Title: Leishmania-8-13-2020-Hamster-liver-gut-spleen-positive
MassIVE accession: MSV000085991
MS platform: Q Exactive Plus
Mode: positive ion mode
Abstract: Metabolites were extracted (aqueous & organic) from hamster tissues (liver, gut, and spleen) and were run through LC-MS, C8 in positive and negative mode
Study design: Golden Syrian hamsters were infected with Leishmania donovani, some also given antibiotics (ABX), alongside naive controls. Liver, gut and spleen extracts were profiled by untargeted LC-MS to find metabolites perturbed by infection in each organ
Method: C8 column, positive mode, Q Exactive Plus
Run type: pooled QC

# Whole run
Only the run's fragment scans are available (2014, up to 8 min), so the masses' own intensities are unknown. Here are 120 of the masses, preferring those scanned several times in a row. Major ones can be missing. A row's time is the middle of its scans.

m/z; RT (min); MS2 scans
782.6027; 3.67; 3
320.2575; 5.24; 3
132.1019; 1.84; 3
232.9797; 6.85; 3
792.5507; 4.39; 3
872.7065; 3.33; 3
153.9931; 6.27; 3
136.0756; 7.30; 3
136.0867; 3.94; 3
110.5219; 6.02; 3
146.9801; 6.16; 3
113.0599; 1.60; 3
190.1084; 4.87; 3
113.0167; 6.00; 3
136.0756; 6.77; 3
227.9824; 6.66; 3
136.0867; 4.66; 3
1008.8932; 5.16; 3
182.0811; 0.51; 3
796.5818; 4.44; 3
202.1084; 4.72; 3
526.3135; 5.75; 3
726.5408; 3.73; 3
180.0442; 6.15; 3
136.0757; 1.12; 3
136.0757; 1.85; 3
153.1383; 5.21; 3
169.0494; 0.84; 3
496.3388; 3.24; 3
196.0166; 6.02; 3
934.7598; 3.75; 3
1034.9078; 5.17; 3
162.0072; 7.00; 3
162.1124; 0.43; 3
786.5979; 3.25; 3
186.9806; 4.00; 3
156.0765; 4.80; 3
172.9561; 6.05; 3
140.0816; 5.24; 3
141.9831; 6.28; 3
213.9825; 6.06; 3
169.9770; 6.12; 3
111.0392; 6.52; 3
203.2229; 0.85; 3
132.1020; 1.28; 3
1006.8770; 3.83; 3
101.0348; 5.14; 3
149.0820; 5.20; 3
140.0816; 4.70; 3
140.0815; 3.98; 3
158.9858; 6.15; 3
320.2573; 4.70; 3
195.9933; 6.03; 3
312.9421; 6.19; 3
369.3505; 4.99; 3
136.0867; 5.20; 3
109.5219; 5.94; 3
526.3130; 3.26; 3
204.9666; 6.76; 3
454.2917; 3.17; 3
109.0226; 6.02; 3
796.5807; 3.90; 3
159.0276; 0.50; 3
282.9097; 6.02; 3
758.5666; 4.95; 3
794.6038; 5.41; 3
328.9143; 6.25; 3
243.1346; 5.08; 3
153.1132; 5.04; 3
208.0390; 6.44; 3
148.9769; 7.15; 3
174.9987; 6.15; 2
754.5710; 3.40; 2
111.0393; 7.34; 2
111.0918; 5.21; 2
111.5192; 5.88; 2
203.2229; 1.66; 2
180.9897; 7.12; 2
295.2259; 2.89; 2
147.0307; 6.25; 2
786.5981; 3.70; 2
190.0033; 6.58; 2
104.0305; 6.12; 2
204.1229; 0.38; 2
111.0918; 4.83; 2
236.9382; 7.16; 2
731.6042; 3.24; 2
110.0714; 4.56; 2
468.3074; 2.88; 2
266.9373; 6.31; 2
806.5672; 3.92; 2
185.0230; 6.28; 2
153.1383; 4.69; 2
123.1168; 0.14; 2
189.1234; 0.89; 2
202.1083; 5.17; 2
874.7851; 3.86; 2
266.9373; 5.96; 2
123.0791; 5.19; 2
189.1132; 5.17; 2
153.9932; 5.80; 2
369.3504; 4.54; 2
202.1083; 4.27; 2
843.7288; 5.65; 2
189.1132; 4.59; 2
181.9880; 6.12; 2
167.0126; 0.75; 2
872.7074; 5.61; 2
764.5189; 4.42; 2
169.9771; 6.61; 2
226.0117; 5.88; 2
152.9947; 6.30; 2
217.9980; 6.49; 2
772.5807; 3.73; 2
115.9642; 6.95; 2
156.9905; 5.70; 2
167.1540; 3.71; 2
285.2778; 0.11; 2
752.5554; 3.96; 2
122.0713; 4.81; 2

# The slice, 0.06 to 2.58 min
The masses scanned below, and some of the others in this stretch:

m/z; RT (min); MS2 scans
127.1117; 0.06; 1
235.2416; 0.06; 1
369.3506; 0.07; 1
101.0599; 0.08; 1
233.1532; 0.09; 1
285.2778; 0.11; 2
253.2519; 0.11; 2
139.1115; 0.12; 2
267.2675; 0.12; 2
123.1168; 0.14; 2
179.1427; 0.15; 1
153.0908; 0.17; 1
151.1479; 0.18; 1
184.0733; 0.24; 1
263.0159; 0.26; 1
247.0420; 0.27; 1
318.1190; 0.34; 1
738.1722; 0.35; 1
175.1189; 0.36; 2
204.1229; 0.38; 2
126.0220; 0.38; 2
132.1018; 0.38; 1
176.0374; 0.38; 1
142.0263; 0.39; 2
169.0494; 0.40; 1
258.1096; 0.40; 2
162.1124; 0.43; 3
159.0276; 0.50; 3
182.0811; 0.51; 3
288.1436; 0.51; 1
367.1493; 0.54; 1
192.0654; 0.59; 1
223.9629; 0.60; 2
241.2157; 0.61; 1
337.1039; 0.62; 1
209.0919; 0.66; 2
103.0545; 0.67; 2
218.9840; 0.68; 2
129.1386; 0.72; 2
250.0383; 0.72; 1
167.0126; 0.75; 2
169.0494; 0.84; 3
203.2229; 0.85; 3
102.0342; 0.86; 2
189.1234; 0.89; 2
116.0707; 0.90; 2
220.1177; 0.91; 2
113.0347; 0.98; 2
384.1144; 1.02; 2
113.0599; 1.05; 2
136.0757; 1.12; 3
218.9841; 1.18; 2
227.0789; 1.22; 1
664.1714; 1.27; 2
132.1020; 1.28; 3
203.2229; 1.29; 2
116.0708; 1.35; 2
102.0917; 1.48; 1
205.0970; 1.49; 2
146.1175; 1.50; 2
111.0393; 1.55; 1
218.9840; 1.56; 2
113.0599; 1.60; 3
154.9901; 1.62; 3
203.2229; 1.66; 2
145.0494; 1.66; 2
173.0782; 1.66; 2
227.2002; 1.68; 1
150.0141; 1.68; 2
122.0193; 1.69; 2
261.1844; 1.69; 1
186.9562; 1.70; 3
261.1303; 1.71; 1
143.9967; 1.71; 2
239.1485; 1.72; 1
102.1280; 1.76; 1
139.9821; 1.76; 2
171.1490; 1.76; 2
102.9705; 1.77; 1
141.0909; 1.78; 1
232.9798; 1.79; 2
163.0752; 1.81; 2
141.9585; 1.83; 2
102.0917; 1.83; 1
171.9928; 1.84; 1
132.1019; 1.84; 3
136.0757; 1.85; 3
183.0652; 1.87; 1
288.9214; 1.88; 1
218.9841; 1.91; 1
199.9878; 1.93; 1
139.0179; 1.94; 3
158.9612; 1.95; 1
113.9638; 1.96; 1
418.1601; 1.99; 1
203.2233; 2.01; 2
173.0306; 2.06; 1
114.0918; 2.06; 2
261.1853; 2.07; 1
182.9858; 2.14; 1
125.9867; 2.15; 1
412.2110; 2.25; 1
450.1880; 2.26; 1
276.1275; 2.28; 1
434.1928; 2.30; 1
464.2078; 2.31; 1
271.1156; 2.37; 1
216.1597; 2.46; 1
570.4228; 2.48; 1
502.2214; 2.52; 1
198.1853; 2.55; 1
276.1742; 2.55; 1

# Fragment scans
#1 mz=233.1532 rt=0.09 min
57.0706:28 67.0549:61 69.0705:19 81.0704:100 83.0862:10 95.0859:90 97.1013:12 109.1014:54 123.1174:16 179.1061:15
Likely formula C15H20O2 ([M+H]+, ion C15H21O2+).
Chance of each structure for C15H20O2 [M+H]+: C=C1C(=O)OC2CC3(C)CCCC(=C)C3CC12 0.15; not listed 0.85
Assigned peaks: 123.1174 C9H15+; 109.1014 C8H13+; 97.1013 C7H13+; 95.0859 C7H11+; 83.0862 C6H11+; 81.0704 C6H9+; 69.0705 C5H9+; 67.0549 C5H7+; 57.0706 C4H9+

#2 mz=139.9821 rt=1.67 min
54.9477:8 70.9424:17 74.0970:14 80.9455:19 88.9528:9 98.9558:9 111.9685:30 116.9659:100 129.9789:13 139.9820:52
Reads as inorganic or metal-containing ion.

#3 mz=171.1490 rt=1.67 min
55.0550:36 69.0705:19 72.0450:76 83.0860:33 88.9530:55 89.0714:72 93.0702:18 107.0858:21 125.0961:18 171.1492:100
Likely formula C9H18N2O ([M+H]+, ion C9H19N2O+).
Chance of each structure for C9H18N2O [M+H]+: 3-Cyclohexyl-1,1-dimethylurea, CN(C)C(=O)NC1CCCCC1 0.27; not listed 0.73
Assigned peaks: 171.1492 C9H19N2O+ precursor; 125.0961 C8H13O+; 107.0858 C8H11+; 93.0702 C7H9+; 89.0714 C3H9N2O+; 83.0860 C6H11+; 72.0450 C3H6NO+; 69.0705 C5H9+; 55.0550 C4H7+

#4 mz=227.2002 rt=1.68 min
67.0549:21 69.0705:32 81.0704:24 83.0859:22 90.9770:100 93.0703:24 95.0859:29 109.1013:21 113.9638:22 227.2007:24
Likely formula C14H26O2 ([M+H]+, ion C14H27O2+). Likely class: Fatty Acyls.
Assigned peaks: 227.2007 C14H27O2+ precursor; 109.1013 C8H13+; 95.0859 C7H11+; 93.0703 C7H9+; 83.0859 C6H11+; 81.0704 C6H9+; 69.0705 C5H9+; 67.0549 C5H7+

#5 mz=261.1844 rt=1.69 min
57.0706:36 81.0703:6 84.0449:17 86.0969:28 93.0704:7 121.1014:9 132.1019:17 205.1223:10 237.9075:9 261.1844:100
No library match. Formula: undetermined. Mass differences fit C4H8 to 205.1223. Small ions: 121.1014 C9H13+, 93.0704 C7H9+, 86.0969 C5H12N+, 81.0703 C6H9+, 57.0706 C4H9+. Often a marker: 86.0969 (leucine or isoleucine immonium); isomers are possible.

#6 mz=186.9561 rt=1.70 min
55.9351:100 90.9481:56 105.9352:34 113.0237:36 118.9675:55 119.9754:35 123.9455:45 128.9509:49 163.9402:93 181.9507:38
Reads as inorganic or metal-containing ion.

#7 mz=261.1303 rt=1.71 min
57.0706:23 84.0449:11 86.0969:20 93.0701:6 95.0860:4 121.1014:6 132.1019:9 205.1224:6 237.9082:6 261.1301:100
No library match. Formula: undetermined. Small ions: 121.1014 C9H13+, 95.0860 C7H11+, 93.0701 C7H9+, 57.0706 C4H9+.

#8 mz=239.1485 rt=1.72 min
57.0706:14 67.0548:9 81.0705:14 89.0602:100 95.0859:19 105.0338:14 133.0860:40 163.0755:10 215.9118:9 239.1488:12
Best ion formula, uncertain: C10H23O6+.
Assigned peaks: 239.1488 C10H23O6+ precursor; 133.0860 C6H13O3+; 105.0338 C7H5O+; 95.0859 C7H11+; 89.0602 C4H9O2+; 81.0705 C6H9+; 67.0548 C5H7+; 57.0706 C4H9+

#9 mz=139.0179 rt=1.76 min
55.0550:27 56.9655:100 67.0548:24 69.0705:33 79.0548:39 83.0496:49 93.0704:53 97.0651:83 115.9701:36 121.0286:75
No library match. Formula: undetermined. Small ions: 55.0550 C4H7+.

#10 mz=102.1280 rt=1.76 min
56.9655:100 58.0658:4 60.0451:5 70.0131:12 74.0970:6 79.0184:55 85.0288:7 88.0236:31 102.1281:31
Ion formula C6H16N+; adduct and structure open. This scan alone may not settle the call. Some main peaks are unassigned, so the spectrum may be mixed.

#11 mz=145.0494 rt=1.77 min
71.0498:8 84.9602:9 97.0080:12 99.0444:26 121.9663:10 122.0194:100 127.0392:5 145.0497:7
Ion formula C6H9O4+; adduct and structure open. Some main peaks are unassigned, so the spectrum may be mixed.

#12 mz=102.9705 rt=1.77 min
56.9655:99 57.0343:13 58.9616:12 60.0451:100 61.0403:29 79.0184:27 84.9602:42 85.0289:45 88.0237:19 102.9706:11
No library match. Formula: undetermined. Mass differences fit H2O to 84.9602, CH2O2 to 56.9655.

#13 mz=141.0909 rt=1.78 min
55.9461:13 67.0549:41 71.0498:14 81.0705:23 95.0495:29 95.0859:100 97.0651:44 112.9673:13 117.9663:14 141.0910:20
Likely formula C8H12O2 ([M+H]+, ion C8H13O2+).
Chance of each structure for C8H14O3 [M+H-H2O]+: 2-Oxooctanoic acid, CCCCCCC(=O)C(=O)O 0.10; 4-keto-n-caprylic acid, CCCCC(=O)CCC(=O)O 0.04; not listed 0.86
Assigned peaks: 141.0910 C8H13O2+ precursor; 97.0651 C6H9O+; 95.0859 C7H11+; 95.0495 C6H7O+; 81.0705 C6H9+; 71.0498 C4H7O+; 67.0549 C5H7+

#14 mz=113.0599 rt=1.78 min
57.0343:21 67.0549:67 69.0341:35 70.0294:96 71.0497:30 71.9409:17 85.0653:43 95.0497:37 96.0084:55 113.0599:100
Ion formula C6H9O2+; adduct and structure open.
Assigned peaks: 113.0599 C6H9O2+ precursor; 95.0497 C6H7O+; 85.0653 C5H9O+; 71.0497 C4H7O+; 69.0341 C4H5O+; 67.0549 C5H7+; 57.0343 C3H5O+

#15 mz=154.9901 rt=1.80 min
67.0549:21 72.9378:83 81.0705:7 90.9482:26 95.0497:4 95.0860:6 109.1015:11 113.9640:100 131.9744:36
Reads as inorganic or metal-containing ion.

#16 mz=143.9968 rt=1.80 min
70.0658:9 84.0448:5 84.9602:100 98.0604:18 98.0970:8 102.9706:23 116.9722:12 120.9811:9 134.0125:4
Likely calcium adduct ion: CaC4H5N2Na+. This scan alone may not settle the call.

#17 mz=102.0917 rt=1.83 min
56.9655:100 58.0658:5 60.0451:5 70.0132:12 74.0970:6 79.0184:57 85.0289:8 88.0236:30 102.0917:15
Best ion formula, uncertain: C5H12NO+. The call may need more than this one scan. Some main peaks are unassigned, so the spectrum may be mixed.

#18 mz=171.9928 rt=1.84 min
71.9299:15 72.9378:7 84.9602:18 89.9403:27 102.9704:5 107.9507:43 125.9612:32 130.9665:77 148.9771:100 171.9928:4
Reads as inorganic or metal-containing ion.

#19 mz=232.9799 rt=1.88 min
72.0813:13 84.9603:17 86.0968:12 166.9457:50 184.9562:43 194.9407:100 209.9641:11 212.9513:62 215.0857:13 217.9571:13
Reads as inorganic or metal-containing ion.

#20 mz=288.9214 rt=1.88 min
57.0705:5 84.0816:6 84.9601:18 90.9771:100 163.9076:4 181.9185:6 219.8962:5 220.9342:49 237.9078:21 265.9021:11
Reads as inorganic or metal-containing ion.

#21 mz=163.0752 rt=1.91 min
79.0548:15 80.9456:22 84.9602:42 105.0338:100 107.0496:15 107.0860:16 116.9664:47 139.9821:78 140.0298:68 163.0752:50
Likely formula C10H10O2 ([M+H]+, ion C10H11O2+).

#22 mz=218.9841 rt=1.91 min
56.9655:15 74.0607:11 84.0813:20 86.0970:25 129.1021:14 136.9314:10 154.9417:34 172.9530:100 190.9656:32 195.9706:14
Reads as inorganic or metal-containing ion. This scan alone may not settle the call.

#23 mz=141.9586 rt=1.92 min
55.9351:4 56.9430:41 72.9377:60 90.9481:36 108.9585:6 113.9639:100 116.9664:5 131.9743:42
Reads as inorganic or metal-containing ion.

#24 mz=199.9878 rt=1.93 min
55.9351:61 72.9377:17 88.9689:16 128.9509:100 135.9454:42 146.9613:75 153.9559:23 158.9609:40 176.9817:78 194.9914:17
Reads as inorganic or metal-containing ion.

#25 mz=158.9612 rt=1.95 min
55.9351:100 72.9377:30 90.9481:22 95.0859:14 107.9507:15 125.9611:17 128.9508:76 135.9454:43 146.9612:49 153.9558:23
Reads as inorganic or metal-containing ion.

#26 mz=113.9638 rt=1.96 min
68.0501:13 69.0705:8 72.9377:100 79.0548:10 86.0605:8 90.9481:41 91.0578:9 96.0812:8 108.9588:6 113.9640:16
Likely iron adduct ion: FeC2H4NO+.

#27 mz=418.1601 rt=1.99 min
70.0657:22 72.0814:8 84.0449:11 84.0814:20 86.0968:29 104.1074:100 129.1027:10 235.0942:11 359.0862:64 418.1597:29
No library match. Formula: undetermined. Small ions: 129.1027 C6H13N2O+, 104.1074 C5H14NO+, 86.0968 C5H12N+, 84.0814 C5H10N+, 84.0449 C4H6NO+, 72.0814 C4H10N+, 70.0657 C4H8N+. Often a marker: 104.1074 (choline), 86.0968 (leucine or isoleucine immonium), 84.0814 (lysine or pipecolate immonium); isomers are possible.

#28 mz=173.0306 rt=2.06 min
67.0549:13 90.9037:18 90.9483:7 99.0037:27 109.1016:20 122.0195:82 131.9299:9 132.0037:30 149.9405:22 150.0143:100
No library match. Formula: undetermined.

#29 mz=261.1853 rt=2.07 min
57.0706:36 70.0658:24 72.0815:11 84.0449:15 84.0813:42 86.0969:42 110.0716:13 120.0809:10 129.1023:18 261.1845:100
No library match. Formula: undetermined. Small ions: 86.0969 C5H12N+, 84.0813 C5H10N+, 72.0815 C4H10N+, 70.0658 C4H8N+, 57.0706 C4H9+. Often a marker: 86.0969 (leucine or isoleucine immonium), 84.0813 (lysine or pipecolate immonium), 70.0658 (proline immonium); isomers are possible.

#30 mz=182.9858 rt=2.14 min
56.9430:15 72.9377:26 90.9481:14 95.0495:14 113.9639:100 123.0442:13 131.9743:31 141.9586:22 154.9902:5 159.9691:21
Reads as inorganic or metal-containing ion.

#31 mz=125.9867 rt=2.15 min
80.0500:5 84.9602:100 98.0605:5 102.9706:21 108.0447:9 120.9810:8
Likely calcium adduct ion: CaC3H4NO2+.

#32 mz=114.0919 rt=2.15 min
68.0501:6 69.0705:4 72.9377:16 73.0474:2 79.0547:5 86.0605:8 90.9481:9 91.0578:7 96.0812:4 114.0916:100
Likely formula C6H11NO ([M+H]+, ion C6H12NO+).

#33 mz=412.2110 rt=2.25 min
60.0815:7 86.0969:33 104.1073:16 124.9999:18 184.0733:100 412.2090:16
Tentatively the lipid LPC 9:1;O (C17H34NO8P, [M+H]+).
Assigned peaks: 412.2090 C17H35NO8P+ precursor; 184.0733 C5H15NO4P+; 124.9999 C2H6O4P+; 104.1073 C5H14NO+; 86.0969 C5H12N+; 60.0815 C3H10N+

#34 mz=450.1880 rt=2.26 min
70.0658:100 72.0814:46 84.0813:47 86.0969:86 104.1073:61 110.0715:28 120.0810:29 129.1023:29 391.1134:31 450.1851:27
Tentatively the lipid LPC 9:1;O2 (C17H34NO9P, [M+Na]+). This scan alone may not settle the call.
Assigned peaks: 450.1851 C17H34NNaO9P+ precursor; 391.1134 C14H25NaO9P+; 120.0810 C8H10N+; 104.1073 C5H14NO+; 86.0969 C5H12N+; 84.0813 C5H10N+; 72.0814 C4H10N+; 70.0658 C4H8N+

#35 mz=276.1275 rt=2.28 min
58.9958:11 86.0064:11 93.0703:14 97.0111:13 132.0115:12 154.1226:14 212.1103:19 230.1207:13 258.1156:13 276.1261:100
[M+H]+ of C12H21NO4S; best candidate, uncertain: 2-(7-carboxyheptyl)-1,3-thiazolidine-4-carboxylic acid, O=C(O)CCCCCCCC1NC(C(=O)O)CS1.
Chance of each structure for C12H21NO4S [M+H]+: 2-(7-carboxyheptyl)-1,3-thiazolidine-4-carboxylic acid, O=C(O)CCCCCCCC1NC(C(=O)O)CS1 0.68; not listed 0.32
Assigned peaks: 276.1261 C12H22NO4S+ precursor; 258.1156 C12H20NO3S+; 230.1207 C11H20NO2S+; 212.1103 C11H18NOS+; 154.1226 C9H16NO+; 132.0115 C4H6NO2S+; 97.0111 C5H5S+; 93.0703 C7H9+; 86.0064 C3H4NS+; 58.9958 C2H3S+

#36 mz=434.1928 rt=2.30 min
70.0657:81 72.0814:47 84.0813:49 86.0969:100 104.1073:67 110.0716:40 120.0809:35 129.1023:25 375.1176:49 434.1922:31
Appears at about the same time as scan 33, and together they fit one molecule, C17H34NO8P, as [M+H]+ there and [M+Na]+ here. Without that clue: Likely formula C18H31N3O7S ([M+H]+, ion C18H32N3O7S+). This scan alone may not settle the call.
Chance of each structure for C18H31N3O7S [M+H]+: CCCCCC(CC=O)SCC(NC(=O)CCC(N)C(=O)O)C(=O)NCC(=O)O 0.31; not listed 0.69
Assigned peaks: 434.1922 C18H32N3O7S+ precursor; 129.1023 C6H13N2O+; 120.0809 C8H10N+; 110.0716 C5H8N3+; 104.1073 C5H14NO+; 86.0969 C5H12N+; 84.0813 C5H10N+; 72.0814 C4H10N+; 70.0657 C4H8N+

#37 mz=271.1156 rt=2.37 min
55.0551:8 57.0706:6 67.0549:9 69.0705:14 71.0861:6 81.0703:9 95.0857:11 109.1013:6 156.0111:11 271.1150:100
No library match. Formula: undetermined. Small ions: 109.1013 C8H13+, 95.0857 C7H11+, 81.0703 C6H9+, 71.0861 C5H11+, 69.0705 C5H9+, 67.0549 C5H7+, 57.0706 C4H9+, 55.0551 C4H7+.

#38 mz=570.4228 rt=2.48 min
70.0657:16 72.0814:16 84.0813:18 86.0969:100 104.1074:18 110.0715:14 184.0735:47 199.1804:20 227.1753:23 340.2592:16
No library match. Formula: undetermined. Small ions: 110.0715 C5H8N3+, 104.1074 C5H14NO+, 86.0969 C5H12N+, 84.0813 C5H10N+, 72.0814 C4H10N+, 70.0657 C4H8N+. Often a marker: 104.1074 (choline), 84.0813 (lysine or pipecolate immonium), 70.0657 (proline immonium); isomers are possible.

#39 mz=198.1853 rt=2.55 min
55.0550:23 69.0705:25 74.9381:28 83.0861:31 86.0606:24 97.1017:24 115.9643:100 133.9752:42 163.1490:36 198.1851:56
Ion formula C12H24NO+; adduct and structure open.
Assigned peaks: 198.1851 C12H24NO+ precursor; 163.1490 C12H19+; 97.1017 C7H13+; 86.0606 C4H8NO+; 83.0861 C6H11+; 69.0705 C5H9+; 55.0550 C4H7+

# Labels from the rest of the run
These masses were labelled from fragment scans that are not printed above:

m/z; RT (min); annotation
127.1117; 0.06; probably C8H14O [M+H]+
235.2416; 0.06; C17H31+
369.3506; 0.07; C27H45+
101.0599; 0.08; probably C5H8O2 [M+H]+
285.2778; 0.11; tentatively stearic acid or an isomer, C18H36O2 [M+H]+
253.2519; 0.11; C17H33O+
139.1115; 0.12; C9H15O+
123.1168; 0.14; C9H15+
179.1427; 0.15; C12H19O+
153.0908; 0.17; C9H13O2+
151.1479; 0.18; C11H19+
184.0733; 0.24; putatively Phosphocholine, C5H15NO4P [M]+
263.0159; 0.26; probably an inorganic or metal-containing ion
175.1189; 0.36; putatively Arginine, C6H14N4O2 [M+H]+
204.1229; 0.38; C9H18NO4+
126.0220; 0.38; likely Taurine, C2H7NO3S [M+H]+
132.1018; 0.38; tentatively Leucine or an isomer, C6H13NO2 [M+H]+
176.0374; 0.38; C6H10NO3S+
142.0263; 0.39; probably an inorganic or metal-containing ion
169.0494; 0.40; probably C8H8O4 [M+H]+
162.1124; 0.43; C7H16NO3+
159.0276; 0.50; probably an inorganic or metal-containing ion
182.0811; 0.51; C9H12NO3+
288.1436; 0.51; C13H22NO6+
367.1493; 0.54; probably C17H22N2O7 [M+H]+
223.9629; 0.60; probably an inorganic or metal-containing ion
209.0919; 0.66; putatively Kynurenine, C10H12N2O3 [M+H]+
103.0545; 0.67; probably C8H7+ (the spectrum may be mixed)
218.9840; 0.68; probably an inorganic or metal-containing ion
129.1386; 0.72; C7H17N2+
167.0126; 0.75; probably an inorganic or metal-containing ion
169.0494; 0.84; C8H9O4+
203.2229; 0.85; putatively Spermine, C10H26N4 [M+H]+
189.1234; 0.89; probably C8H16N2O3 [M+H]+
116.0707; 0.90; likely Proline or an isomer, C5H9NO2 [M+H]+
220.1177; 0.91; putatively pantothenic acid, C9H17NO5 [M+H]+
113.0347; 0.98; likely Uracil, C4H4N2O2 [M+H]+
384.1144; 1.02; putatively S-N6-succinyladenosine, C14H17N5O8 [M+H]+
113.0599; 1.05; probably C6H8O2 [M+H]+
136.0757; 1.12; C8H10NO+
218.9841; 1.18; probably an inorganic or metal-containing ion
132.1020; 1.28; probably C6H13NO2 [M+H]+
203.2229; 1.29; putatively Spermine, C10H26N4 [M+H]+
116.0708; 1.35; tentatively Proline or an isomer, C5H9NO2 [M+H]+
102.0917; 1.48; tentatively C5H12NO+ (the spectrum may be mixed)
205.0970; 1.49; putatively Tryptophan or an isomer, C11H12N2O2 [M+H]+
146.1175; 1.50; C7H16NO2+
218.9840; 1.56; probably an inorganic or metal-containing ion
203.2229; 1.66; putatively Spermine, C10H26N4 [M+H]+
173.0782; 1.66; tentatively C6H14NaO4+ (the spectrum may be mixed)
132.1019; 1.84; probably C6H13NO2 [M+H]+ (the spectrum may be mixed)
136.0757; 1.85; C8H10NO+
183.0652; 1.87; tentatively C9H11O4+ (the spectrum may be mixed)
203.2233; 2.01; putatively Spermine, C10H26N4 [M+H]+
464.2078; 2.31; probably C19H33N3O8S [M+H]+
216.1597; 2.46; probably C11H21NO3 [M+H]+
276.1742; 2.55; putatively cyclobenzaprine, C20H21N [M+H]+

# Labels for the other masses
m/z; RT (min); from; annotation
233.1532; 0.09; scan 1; probably C15H20O2 [M+H]+
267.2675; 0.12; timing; probably [M+H-H2O]+ of the molecule that gives 285.2778 (tentatively stearic acid or an isomer)
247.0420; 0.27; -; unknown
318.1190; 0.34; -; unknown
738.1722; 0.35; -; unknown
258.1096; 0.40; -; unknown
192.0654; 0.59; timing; probably [M+H-NH3]+ of the molecule that gives 209.0919 (putatively Kynurenine)
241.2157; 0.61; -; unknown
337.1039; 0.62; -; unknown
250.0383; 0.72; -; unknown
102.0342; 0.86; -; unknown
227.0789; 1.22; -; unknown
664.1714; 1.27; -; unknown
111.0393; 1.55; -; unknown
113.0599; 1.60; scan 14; C6H9O2+
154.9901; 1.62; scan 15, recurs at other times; probably an inorganic or metal-containing ion (perhaps background, or a peak's tail)
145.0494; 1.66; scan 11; probably C6H9O4+ (the spectrum may be mixed)
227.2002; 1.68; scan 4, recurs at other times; probably C14H26O2 [M+H]+ (perhaps background, or a peak's tail)
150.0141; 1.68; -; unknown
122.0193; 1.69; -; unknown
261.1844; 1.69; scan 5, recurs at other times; unknown (perhaps background, or a peak's tail)
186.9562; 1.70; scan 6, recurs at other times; probably an inorganic or metal-containing ion (perhaps background, or a peak's tail)
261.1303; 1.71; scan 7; unknown
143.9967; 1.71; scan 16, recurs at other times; probably a calcium adduct ion (perhaps background, or a peak's tail)
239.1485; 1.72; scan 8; tentatively C10H23O6+
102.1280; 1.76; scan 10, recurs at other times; probably C6H16N+ (the spectrum may be mixed) (perhaps background, or a peak's tail)
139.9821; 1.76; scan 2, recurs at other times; probably an inorganic or metal-containing ion (perhaps background, or a peak's tail)
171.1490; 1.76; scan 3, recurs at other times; probably C9H18N2O [M+H]+ (perhaps background, or a peak's tail)
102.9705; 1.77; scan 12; unknown
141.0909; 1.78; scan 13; probably C8H12O2 [M+H]+
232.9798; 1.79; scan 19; probably an inorganic or metal-containing ion
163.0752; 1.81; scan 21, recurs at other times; probably C10H10O2 [M+H]+ (perhaps background, or a peak's tail)
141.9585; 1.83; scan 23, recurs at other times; probably an inorganic or metal-containing ion (perhaps background, or a peak's tail)
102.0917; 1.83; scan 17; tentatively C5H12NO+ (the spectrum may be mixed)
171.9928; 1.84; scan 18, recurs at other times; probably an inorganic or metal-containing ion (perhaps background, or a peak's tail)
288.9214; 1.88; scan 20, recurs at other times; probably an inorganic or metal-containing ion (perhaps background, or a peak's tail)
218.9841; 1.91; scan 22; probably an inorganic or metal-containing ion
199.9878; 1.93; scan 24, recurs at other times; probably an inorganic or metal-containing ion (perhaps background, or a peak's tail)
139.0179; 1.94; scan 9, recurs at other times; unknown (perhaps background, or a peak's tail)
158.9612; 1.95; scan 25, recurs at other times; probably an inorganic or metal-containing ion (perhaps background, or a peak's tail)
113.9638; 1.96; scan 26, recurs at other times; probably an iron adduct ion (perhaps background, or a peak's tail)
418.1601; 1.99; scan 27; unknown
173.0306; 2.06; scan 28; unknown
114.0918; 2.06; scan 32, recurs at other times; probably C6H11NO [M+H]+ (perhaps background, or a peak's tail)
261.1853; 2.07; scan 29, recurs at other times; unknown (perhaps background, or a peak's tail)
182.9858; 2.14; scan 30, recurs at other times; probably an inorganic or metal-containing ion (perhaps background, or a peak's tail)
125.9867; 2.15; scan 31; probably a calcium adduct ion
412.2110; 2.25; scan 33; tentatively LPC 9:1;O, C17H34NO8P [M+H]+
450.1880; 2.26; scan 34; tentatively LPC 9:1;O2, C17H34NO9P [M+Na]+
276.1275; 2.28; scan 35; tentatively 2-(7-carboxyheptyl)-1,3-thiazolidine-4-carboxylic acid, C12H21NO4S [M+H]+
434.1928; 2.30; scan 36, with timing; probably C18H31N3O7S [M+H]+, though it may just be [M+Na]+ of the molecule that gives 412.2110 (tentatively LPC 9:1;O)
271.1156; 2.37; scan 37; unknown
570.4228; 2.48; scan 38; unknown
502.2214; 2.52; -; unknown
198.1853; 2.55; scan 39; C12H24NO+

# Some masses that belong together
- At 0.11 min, 2 masses probably come from one molecule, tentatively stearic acid or an isomer (C18H36O2): 285.2778 [M+H]+ and 267.2675 [M+H-H2O]+.
- At 0.66 min, 2 masses probably come from one molecule, putatively Kynurenine (C10H12N2O3): 209.0919 [M+H]+ and 192.0654 [M+H-NH3]+.